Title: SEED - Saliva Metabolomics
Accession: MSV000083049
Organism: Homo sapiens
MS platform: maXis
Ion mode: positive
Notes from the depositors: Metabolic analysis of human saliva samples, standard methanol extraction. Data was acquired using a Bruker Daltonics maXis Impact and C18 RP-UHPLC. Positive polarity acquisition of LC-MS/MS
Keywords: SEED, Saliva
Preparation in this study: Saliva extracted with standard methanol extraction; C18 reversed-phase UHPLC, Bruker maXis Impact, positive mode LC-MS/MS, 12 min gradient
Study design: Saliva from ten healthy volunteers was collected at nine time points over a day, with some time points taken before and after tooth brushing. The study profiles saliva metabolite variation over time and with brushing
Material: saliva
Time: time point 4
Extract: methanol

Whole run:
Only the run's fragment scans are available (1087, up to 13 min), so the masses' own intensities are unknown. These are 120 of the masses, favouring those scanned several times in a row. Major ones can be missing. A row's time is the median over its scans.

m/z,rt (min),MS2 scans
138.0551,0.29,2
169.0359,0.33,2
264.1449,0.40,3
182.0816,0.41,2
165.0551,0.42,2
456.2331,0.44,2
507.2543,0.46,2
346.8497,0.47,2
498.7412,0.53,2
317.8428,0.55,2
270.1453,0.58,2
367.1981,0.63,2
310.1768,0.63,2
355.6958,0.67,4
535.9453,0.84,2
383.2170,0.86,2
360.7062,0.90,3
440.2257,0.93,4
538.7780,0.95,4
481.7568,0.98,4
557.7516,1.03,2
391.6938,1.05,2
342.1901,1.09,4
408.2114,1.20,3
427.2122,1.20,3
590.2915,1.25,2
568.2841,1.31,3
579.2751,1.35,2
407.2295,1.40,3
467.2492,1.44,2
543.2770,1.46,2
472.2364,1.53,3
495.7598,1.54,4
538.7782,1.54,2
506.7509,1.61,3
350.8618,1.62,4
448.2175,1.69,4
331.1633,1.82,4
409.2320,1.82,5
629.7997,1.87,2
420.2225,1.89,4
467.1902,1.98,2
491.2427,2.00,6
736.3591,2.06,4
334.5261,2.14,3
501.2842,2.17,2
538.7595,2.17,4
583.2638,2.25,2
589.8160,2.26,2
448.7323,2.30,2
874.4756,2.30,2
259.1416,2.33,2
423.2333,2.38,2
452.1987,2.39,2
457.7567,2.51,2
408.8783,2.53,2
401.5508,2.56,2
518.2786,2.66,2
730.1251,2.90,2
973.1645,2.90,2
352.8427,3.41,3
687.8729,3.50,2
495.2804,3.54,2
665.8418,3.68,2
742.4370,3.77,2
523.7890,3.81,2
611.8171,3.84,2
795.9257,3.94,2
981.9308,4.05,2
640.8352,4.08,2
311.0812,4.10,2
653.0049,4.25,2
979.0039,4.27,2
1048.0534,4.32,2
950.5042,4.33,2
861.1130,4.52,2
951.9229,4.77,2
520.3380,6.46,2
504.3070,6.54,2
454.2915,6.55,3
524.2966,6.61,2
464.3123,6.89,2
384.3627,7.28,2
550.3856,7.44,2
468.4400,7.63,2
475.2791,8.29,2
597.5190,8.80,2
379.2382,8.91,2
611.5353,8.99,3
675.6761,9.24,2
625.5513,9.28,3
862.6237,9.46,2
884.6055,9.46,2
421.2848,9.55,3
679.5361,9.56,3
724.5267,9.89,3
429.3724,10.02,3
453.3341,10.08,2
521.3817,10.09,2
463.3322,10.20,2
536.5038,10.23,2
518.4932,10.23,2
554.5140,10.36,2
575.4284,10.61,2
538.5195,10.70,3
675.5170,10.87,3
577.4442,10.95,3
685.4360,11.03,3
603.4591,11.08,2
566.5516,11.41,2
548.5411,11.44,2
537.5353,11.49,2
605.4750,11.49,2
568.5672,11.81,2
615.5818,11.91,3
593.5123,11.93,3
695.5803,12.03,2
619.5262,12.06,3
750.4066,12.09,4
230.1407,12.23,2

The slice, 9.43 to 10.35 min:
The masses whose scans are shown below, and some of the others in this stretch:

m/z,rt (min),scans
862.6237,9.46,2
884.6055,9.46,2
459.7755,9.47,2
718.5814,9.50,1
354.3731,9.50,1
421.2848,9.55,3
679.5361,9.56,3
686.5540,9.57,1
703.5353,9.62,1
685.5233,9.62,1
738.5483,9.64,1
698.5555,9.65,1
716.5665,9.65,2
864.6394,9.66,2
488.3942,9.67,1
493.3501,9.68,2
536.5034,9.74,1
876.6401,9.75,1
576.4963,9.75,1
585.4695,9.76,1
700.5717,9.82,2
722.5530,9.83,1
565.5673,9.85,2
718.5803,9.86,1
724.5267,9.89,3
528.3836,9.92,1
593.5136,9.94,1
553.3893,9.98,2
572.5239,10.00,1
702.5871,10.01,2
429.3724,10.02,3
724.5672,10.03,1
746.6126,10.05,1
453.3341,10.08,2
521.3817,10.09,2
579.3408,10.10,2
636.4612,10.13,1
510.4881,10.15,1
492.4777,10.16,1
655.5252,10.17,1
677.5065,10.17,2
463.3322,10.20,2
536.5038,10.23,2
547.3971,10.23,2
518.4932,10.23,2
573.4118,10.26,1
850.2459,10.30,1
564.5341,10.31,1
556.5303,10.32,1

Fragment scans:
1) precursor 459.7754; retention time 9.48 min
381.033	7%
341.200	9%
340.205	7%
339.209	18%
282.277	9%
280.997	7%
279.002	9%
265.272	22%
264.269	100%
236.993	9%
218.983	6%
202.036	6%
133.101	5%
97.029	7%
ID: Small ions: 133.101 C10H13+.

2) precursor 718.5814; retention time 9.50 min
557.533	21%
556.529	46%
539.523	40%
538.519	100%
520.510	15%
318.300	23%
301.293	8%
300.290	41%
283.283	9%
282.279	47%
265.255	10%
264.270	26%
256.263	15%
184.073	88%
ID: Neutral losses: C6H10O5 to 556.529, C6H12O6 to 538.519.

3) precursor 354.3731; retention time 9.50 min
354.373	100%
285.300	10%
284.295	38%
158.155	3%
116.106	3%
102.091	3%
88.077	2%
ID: Likely formula C23H47NO ([M+H]+, ion C23H48NO+).
Assigned peaks:
88.077 = C4H10NO+
102.091 = C5H12NO+
116.106 = C6H14NO+
158.155 = C9H20NO+
284.295 = C18H38NO+ loss of C5H10
354.373 = precursor

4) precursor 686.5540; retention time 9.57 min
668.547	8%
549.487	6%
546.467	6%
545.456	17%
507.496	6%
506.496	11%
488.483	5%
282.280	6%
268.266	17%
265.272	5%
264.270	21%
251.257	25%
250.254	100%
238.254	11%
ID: A weak lead: HexCer 33:1;O2, C39H75NO8, [M+H]+.
Assigned peaks:
238.254 = C16H32N+
250.254 = C17H32N+
264.270 = C18H34N+
268.266 = C17H34NO+
282.280 = C18H36NO+
488.483 = C33H62NO+
506.496 = C33H64NO2+
507.496 = C37H63+
549.487 = C35H65O4+
668.547 = C39H74NO7+ loss of H2O

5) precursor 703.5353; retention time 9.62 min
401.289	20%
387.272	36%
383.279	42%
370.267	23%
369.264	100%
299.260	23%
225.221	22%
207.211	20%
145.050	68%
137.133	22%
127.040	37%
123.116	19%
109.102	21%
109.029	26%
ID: Likely formula C39H74O10 ([M+H]+, ion C39H75O10+).
Assigned peaks:
109.029 = C6H5O2+
109.102 = C8H13+
123.116 = C9H15+
127.040 = C6H7O3+
137.133 = C10H17+
145.050 = C6H9O4+
207.211 = C15H27+
225.221 = C15H29O+
299.260 = C18H35O3+
369.264 = C21H37O5+
383.279 = C22H39O5+
387.272 = C21H39O6+
401.289 = C22H41O6+

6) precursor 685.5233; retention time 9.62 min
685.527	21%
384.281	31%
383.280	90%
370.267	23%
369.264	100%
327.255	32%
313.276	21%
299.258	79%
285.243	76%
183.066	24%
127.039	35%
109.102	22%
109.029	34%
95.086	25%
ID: Comes out with scan 5, and together they fit one molecule, C39H74O10, as [M+H]+ there and [M+H-H2O]+ here. That would make the ion C39H73O9+.
Assigned peaks:
95.086 = C7H11+
109.029 = C6H5O2+
109.102 = C8H13+
127.039 = C6H7O3+
183.066 = C9H11O4+
285.243 = C17H33O3+
299.258 = C18H35O3+
313.276 = C19H37O3+
327.255 = C19H35O4+
369.264 = C21H37O5+
383.280 = C22H39O5+
685.527 = precursor

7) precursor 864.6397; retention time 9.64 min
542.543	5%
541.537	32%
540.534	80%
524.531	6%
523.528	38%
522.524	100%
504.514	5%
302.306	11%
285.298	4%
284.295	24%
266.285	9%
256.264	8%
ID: A weak lead: Hex2Cer 34:0;O2, C46H89NO13, [M+H]+.
Assigned peaks:
256.264 = C16H34NO+
266.285 = C18H36N+
284.295 = C18H38NO+
302.306 = C18H40NO2+
504.514 = C34H66NO+
522.524 = C34H68NO2+
540.534 = C34H70NO3+

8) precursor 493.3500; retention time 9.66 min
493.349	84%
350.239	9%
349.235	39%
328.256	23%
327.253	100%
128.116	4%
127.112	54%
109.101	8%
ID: Tentative composition C27H50NaO6+.
Assigned peaks:
109.101 = C8H13+
127.112 = C8H15O+
349.235 = C19H34NaO4+
493.349 = precursor

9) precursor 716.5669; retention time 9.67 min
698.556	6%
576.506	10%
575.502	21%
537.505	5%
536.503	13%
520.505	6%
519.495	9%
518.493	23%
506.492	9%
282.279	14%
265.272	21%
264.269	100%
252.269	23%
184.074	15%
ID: A weak lead: HexCer 34:1;O3, C40H77NO9, [M+H]+.
Assigned peaks:
252.269 = C17H34N+
264.269 = C18H34N+
282.279 = C18H36NO+
506.492 = C33H64NO2+
518.493 = C34H64NO2+
536.503 = C34H66NO3+
575.502 = C37H67O4+
698.556 = C40H76NO8+ loss of H2O

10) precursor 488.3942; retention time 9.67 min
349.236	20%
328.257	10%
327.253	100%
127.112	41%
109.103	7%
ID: Tentative composition C27H54NO6+.
Assigned peaks:
109.103 = C8H13+
127.112 = C8H15O+
327.253 = C19H35O4+

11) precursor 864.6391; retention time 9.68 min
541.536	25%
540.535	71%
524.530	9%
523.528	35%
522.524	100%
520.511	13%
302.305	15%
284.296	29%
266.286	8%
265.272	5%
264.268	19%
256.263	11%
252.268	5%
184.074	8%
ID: A weak lead: Hex2Cer 34:0;O2, C46H89NO13, [M+H]+.
Assigned peaks:
252.268 = C17H34N+
256.263 = C16H34NO+
264.268 = C18H34N+
266.286 = C18H36N+
284.296 = C18H38NO+
302.305 = C18H40NO2+
520.511 = C34H66NO2+
522.524 = C34H68NO2+
540.535 = C34H70NO3+

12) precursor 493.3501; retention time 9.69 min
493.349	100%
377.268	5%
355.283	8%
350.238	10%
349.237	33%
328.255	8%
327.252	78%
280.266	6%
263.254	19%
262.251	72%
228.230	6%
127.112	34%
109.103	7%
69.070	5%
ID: Tentative composition C27H50NaO6+.
Assigned peaks:
69.070 = C5H9+
127.112 = C8H15O+
349.237 = C19H34NaO4+
377.268 = C21H38NaO4+
493.349 = precursor

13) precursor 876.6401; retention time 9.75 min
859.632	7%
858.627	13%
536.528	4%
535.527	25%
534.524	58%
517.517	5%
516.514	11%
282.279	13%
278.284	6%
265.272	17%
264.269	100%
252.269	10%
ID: A weak lead: Hex2Cer 35:1;O2, C47H89NO13, [M+H]+.
Assigned peaks:
252.269 = C17H34N+
264.269 = C18H34N+
278.284 = C19H36N+
282.279 = C18H36NO+
516.514 = C35H66NO+
534.524 = C35H68NO2+
858.627 = C47H88NO12+ loss of H2O

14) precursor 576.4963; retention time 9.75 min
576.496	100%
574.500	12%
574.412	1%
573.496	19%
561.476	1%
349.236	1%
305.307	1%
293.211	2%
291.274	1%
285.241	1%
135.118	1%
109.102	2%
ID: Small ions: 135.118 C10H15+, 109.102 C8H13+.

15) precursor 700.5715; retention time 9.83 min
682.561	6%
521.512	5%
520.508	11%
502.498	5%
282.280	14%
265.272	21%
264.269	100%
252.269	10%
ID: [M+H]+ of HexCer 18:1;O2/16:0, C40H77NO8 (rule-based lipid annotation).
Assigned peaks:
252.269 = C17H34N+
264.269 = C18H34N+
282.280 = C18H36NO+
502.498 = C34H64NO+
520.508 = C34H66NO2+
682.561 = C40H76NO7+ loss of H2O

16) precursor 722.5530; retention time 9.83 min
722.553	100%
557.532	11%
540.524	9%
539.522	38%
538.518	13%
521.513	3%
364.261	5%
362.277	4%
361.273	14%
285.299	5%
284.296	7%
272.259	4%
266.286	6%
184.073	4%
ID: Elutes with scan 15, and together they fit one molecule, C40H77NO8, as [M+H]+ there and [M+Na]+ here. A weak lead: HexCer 34:1;O2, C40H77NO8, [M+Na]+.
Assigned peaks:
266.286 = C18H36N+
272.259 = C16H34NO2+
284.296 = C18H38NO+
521.513 = C38H65+
538.518 = C34H68NO3+
539.522 = C38H67O+
722.553 = precursor

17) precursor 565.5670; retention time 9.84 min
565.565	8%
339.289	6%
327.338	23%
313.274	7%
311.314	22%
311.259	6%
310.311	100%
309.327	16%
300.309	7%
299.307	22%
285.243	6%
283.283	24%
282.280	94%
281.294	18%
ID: Likely N-[2-(hexadecanoylamino)ethyl]octadecanamide, CCCCCCCCCCCCCCCCCC(=O)NCCNC(=O)CCCCCCCCCCCCCCC or a close isomer (C36H72N2O2, [M+H]+).
Assigned peaks:
281.294 = C18H37N2+
282.280 = C18H36NO+
299.307 = C18H39N2O+
309.327 = C20H41N2+
310.311 = C20H40NO+
327.338 = C20H43N2O+
565.565 = precursor

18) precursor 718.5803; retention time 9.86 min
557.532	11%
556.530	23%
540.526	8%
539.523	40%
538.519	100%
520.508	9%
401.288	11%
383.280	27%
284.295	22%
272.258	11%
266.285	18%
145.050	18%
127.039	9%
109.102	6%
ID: Likely the lipid HexCer 34:0;O3 (C40H79NO9, [M+H]+).
Assigned peaks:
109.102 = C8H13+
127.039 = C6H7O3+
145.050 = C6H9O4+
266.285 = C18H36N+
272.258 = C16H34NO2+
284.295 = C18H38NO+
383.280 = C22H39O5+
401.288 = C22H41O6+
520.508 = C34H66NO2+
538.519 = C34H68NO3+
556.530 = C34H70NO4+

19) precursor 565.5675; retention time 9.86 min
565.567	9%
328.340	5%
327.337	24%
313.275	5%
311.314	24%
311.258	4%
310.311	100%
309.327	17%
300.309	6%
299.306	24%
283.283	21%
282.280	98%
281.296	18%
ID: Likely N-[2-(hexadecanoylamino)ethyl]octadecanamide, CCCCCCCCCCCCCCCCCC(=O)NCCNC(=O)CCCCCCCCCCCCCCC or a close isomer (C36H72N2O2, [M+H]+). Class: Fatty Acyls.
Assigned peaks:
281.296 = C18H37N2+
282.280 = C18H36NO+
299.306 = C18H39N2O+
309.327 = C20H41N2+
310.311 = C20H40NO+
327.337 = C20H43N2O+
565.567 = precursor

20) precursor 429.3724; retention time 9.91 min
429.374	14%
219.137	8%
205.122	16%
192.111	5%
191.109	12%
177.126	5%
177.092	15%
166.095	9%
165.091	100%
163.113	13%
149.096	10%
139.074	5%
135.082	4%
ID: Likely formula C29H48O2 ([M+H]+, ion C29H49O2+). Class: Prenol lipids.
Assigned peaks:
135.082 = C9H11O+
149.096 = C10H13O+
163.113 = C11H15O+
165.091 = C10H13O2+
177.092 = C11H13O2+
205.122 = C13H17O2+
219.137 = C14H19O2+
429.374 = precursor

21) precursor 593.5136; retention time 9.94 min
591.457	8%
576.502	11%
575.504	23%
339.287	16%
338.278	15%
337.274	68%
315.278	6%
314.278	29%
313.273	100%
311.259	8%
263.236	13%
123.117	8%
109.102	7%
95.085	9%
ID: Tentative composition C37H69O5+.
Assigned peaks:
95.085 = C7H11+
109.102 = C8H13+
123.117 = C9H15+
263.236 = C18H31O+
311.259 = C19H35O3+
313.273 = C19H37O3+
337.274 = C21H37O3+
575.504 = C37H67O4+ loss of H2O

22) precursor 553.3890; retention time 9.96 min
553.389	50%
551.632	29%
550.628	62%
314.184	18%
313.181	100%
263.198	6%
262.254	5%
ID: Tentative composition C30H58NaO5S+.

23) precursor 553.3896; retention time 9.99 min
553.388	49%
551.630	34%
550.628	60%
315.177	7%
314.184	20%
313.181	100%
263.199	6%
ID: Tentative composition C30H58NaO5S+.

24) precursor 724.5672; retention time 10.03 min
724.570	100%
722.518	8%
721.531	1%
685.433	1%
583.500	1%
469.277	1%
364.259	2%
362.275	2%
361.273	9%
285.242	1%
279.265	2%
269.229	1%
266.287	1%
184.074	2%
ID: Lipid HexCer 34:0;O2 (C40H79NO8, [M+Na]+); chains and positions are not fixed. This ion alone may not settle the call.
Assigned peaks:
266.287 = C18H36N+
269.229 = C20H29+
279.265 = C17H36NaO+
285.242 = C17H33O3+
469.277 = C23H42NaO8+
724.570 = precursor

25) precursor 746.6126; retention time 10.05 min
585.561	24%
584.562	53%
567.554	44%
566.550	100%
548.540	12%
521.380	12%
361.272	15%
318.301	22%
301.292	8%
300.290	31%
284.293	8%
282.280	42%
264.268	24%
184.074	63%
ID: Neutral losses: C6H10O5 to 584.562, C6H12O6 to 566.550.

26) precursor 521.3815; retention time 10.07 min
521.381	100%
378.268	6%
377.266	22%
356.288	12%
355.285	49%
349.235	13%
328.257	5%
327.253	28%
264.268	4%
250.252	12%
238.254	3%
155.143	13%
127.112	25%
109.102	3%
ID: Tentative composition C29H54NaO6+.
Assigned peaks:
109.102 = C8H13+
127.112 = C8H15O+
155.143 = C10H19O+
349.235 = C19H34NaO4+
377.266 = C21H38NaO4+
521.381 = precursor

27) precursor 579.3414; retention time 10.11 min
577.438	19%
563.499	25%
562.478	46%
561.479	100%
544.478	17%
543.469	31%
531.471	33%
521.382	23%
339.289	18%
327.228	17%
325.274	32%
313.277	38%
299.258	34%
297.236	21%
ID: No confident match or formula.

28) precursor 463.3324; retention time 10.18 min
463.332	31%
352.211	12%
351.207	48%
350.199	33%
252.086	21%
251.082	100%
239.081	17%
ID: Tentatively 1,4-bis(octylamino)anthracene-9,10-dione, CCCCCCCCNc1ccc(NCCCCCCCC)c2c1C(=O)c1ccccc1C2=O or a related isomer (C30H42N2O2, [M+H]+). Class: Anthracenes.
Assigned peaks:
239.081 = C14H11N2O2+
251.082 = C15H11N2O2+
351.207 = C22H27N2O2+
463.332 = precursor
Chance of each structure for C30H42N2O2 [M+H]+:
26% 1,4-bis(octylamino)anthracene-9,10-dione, CCCCCCCCNc1ccc(NCCCCCCCC)c2c1C(=O)c1ccccc1C2=O
26% 1,4-bis(2-ethylhexylamino)anthracene-9,10-dione, CCCCC(CC)CNc1ccc(NCC(CC)CCCC)c2c1C(=O)c1ccccc1C2=O
48% not listed

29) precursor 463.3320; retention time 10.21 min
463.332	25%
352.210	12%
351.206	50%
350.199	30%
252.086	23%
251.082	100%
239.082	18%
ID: Tentatively 1,4-bis(octylamino)anthracene-9,10-dione, CCCCCCCCNc1ccc(NCCCCCCCC)c2c1C(=O)c1ccccc1C2=O or a related isomer (C30H42N2O2, [M+H]+).
Assigned peaks:
239.082 = C14H11N2O2+
251.082 = C15H11N2O2+
351.206 = C22H27N2O2+
463.332 = precursor
Chance of each structure for C30H42N2O2 [M+H]+:
26% 1,4-bis(octylamino)anthracene-9,10-dione, CCCCCCCCNc1ccc(NCCCCCCCC)c2c1C(=O)c1ccccc1C2=O
26% 1,4-bis(2-ethylhexylamino)anthracene-9,10-dione, CCCCC(CC)CNc1ccc(NCC(CC)CCCC)c2c1C(=O)c1ccccc1C2=O
48% not listed

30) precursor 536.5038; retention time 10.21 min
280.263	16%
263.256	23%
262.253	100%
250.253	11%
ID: A weak lead: Cer 34:2;O2, C34H65NO3, [M+H]+.
Assigned peaks:
250.253 = C17H32N+
262.253 = C18H32N+
280.263 = C18H34NO+

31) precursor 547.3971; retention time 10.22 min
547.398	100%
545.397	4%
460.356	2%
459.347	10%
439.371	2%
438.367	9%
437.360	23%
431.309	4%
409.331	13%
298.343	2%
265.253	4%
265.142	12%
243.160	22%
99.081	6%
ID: Tentative composition C31H56NaO6+.
Assigned peaks:
99.081 = C6H11O+
243.160 = C13H23O4+
265.253 = C18H33O+
547.398 = precursor

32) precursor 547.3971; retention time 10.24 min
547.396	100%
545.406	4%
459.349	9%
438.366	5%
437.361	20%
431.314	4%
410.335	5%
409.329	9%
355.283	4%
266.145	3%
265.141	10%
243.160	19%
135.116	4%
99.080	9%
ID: Tentative composition C31H56NaO6+.
Assigned peaks:
99.080 = C6H11O+
135.116 = C10H15+
243.160 = C13H23O4+
265.141 = C13H22NaO4+
431.314 = C25H44NaO4+
459.349 = C29H47O4+
547.396 = precursor

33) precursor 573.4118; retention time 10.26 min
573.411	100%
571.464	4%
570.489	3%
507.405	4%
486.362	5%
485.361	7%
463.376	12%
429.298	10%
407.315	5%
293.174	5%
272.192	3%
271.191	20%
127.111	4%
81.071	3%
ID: Tentative composition C33H58NaO6+.
Assigned peaks:
81.071 = C6H9+
127.111 = C8H15O+
271.191 = C15H27O4+
429.298 = C25H42NaO4+
573.411 = precursor

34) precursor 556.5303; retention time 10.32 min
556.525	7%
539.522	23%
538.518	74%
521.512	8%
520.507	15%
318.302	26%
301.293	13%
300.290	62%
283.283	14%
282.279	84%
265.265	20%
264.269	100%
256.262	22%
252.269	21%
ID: A weak lead: Cer 34:0;O3, C34H69NO4, [M+H]+.
Assigned peaks:
252.269 = C17H34N+
256.262 = C16H34NO+
264.269 = C18H34N+
282.279 = C18H36NO+
300.290 = C18H38NO2+
318.302 = C18H40NO3+
520.507 = C34H66NO2+ loss of 2 H2O
538.518 = C34H68NO3+ loss of H2O
556.525 = precursor

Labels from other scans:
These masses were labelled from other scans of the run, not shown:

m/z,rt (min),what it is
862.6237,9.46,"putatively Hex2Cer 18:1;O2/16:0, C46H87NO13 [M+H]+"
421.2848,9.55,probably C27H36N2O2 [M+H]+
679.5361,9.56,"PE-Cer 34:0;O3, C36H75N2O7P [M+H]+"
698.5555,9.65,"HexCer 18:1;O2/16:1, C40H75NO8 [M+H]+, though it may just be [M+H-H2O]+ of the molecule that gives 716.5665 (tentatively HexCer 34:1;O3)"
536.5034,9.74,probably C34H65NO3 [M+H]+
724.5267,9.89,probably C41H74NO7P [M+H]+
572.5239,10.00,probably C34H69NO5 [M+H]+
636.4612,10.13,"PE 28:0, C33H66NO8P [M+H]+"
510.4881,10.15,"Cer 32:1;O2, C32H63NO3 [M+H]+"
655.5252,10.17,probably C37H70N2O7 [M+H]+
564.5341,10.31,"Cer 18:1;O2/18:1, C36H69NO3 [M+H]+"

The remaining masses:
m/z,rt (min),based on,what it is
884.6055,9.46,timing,probably [M+Na]+ of the molecule that gives 862.6237 (putatively Hex2Cer 18:1;O2/16:0)
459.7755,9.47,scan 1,unlabelled
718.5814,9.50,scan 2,unlabelled
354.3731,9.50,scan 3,probably C23H47NO [M+H]+
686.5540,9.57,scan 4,"tentatively HexCer 33:1;O2, C39H75NO8 [M+H]+"
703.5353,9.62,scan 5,probably C39H74O10 [M+H]+
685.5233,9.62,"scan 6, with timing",probably [M+H-H2O]+ of the molecule that gives 703.5353 (C39H74O10)
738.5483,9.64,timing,probably [M+Na]+ of the molecule that gives 716.5665 (tentatively HexCer 34:1;O3)
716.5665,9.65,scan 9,"tentatively HexCer 34:1;O3, C40H77NO9 [M+H]+"
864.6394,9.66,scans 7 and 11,"tentatively Hex2Cer 34:0;O2, C46H89NO13 [M+H]+"
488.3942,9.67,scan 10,tentatively C27H54NO6+
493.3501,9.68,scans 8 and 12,tentatively C27H50NaO6+
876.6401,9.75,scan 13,"tentatively Hex2Cer 35:1;O2, C47H89NO13 [M+H]+"
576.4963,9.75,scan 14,unlabelled
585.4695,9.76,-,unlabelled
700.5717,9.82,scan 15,"HexCer 18:1;O2/16:0, C40H77NO8 [M+H]+"
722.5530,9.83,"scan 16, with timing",probably [M+Na]+ of the molecule that gives 700.5717 (HexCer 18:1;O2/16:0)
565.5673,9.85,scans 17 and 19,"likely N-[2-(hexadecanoylamino)ethyl]octadecanamide or an isomer, C36H72N2O2 [M+H]+, usually a lab contaminant"
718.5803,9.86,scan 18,"likely HexCer 34:0;O3, C40H79NO9 [M+H]+"
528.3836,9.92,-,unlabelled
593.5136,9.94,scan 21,tentatively C37H69O5+
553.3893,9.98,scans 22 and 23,tentatively C30H58NaO5S+
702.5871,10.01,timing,probably [M+H]+ of the molecule that gives 724.5672 (likely HexCer 34:0;O2)
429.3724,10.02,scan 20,probably C29H48O2 [M+H]+
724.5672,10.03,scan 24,"likely HexCer 34:0;O2, C40H79NO8 [M+Na]+"
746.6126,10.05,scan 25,unlabelled
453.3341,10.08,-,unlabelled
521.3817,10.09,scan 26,tentatively C29H54NaO6+
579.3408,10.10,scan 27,unlabelled
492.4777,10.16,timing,probably [M+H-H2O]+ of the molecule that gives 510.4881 (Cer 32:1;O2)
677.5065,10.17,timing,probably [M+Na]+ of the molecule that gives 655.5252 (C37H70N2O7)
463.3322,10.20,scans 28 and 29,"tentatively 1,4-bis(octylamino)anthracene-9,10-dione or an isomer, C30H42N2O2 [M+H]+, usually a lab contaminant"
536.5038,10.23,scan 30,"tentatively Cer 34:2;O2, C34H65NO3 [M+H]+"
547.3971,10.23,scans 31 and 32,tentatively C31H56NaO6+
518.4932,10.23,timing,probably [M+H-H2O]+ of the molecule that gives 536.5038 (tentatively Cer 34:2;O2)
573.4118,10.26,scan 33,tentatively C33H58NaO6+
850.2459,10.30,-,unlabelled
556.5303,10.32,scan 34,"tentatively Cer 34:0;O3, C34H69NO4 [M+H]+"

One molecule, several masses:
- At 9.46 min, 2 masses probably come from one molecule, putatively Hex2Cer 18:1;O2/16:0 (C46H87NO13): 862.6237 [M+H]+ and 884.6055 [M+Na]+.
- At 9.62 min, 2 masses probably come from one molecule, C39H74O10: 703.5353 [M+H]+ and 685.5233 [M+H-H2O]+.
- At 9.65 min, 2 masses probably come from one molecule, tentatively HexCer 34:1;O3 (C40H77NO9): 716.5665 [M+H]+ and 738.5483 [M+Na]+.
- At 9.82 min, 2 masses probably come from one molecule, HexCer 18:1;O2/16:0 (C40H77NO8): 700.5717 [M+H]+ and 722.5530 [M+Na]+.
- At 10.03 min, 2 masses probably come from one molecule, likely HexCer 34:0;O2 (C40H79NO8): 724.5672 [M+Na]+ and 702.5871 [M+H]+.
- At 10.15 min, 2 masses probably come from one molecule, Cer 32:1;O2 (C32H63NO3): 510.4881 [M+H]+ and 492.4777 [M+H-H2O]+.
- At 10.17 min, 2 masses probably come from one molecule, C37H70N2O7: 655.5252 [M+H]+ and 677.5065 [M+Na]+.
- At 10.23 min, 2 masses probably come from one molecule, tentatively Cer 34:2;O2 (C34H65NO3): 536.5038 [M+H]+ and 518.4932 [M+H-H2O]+.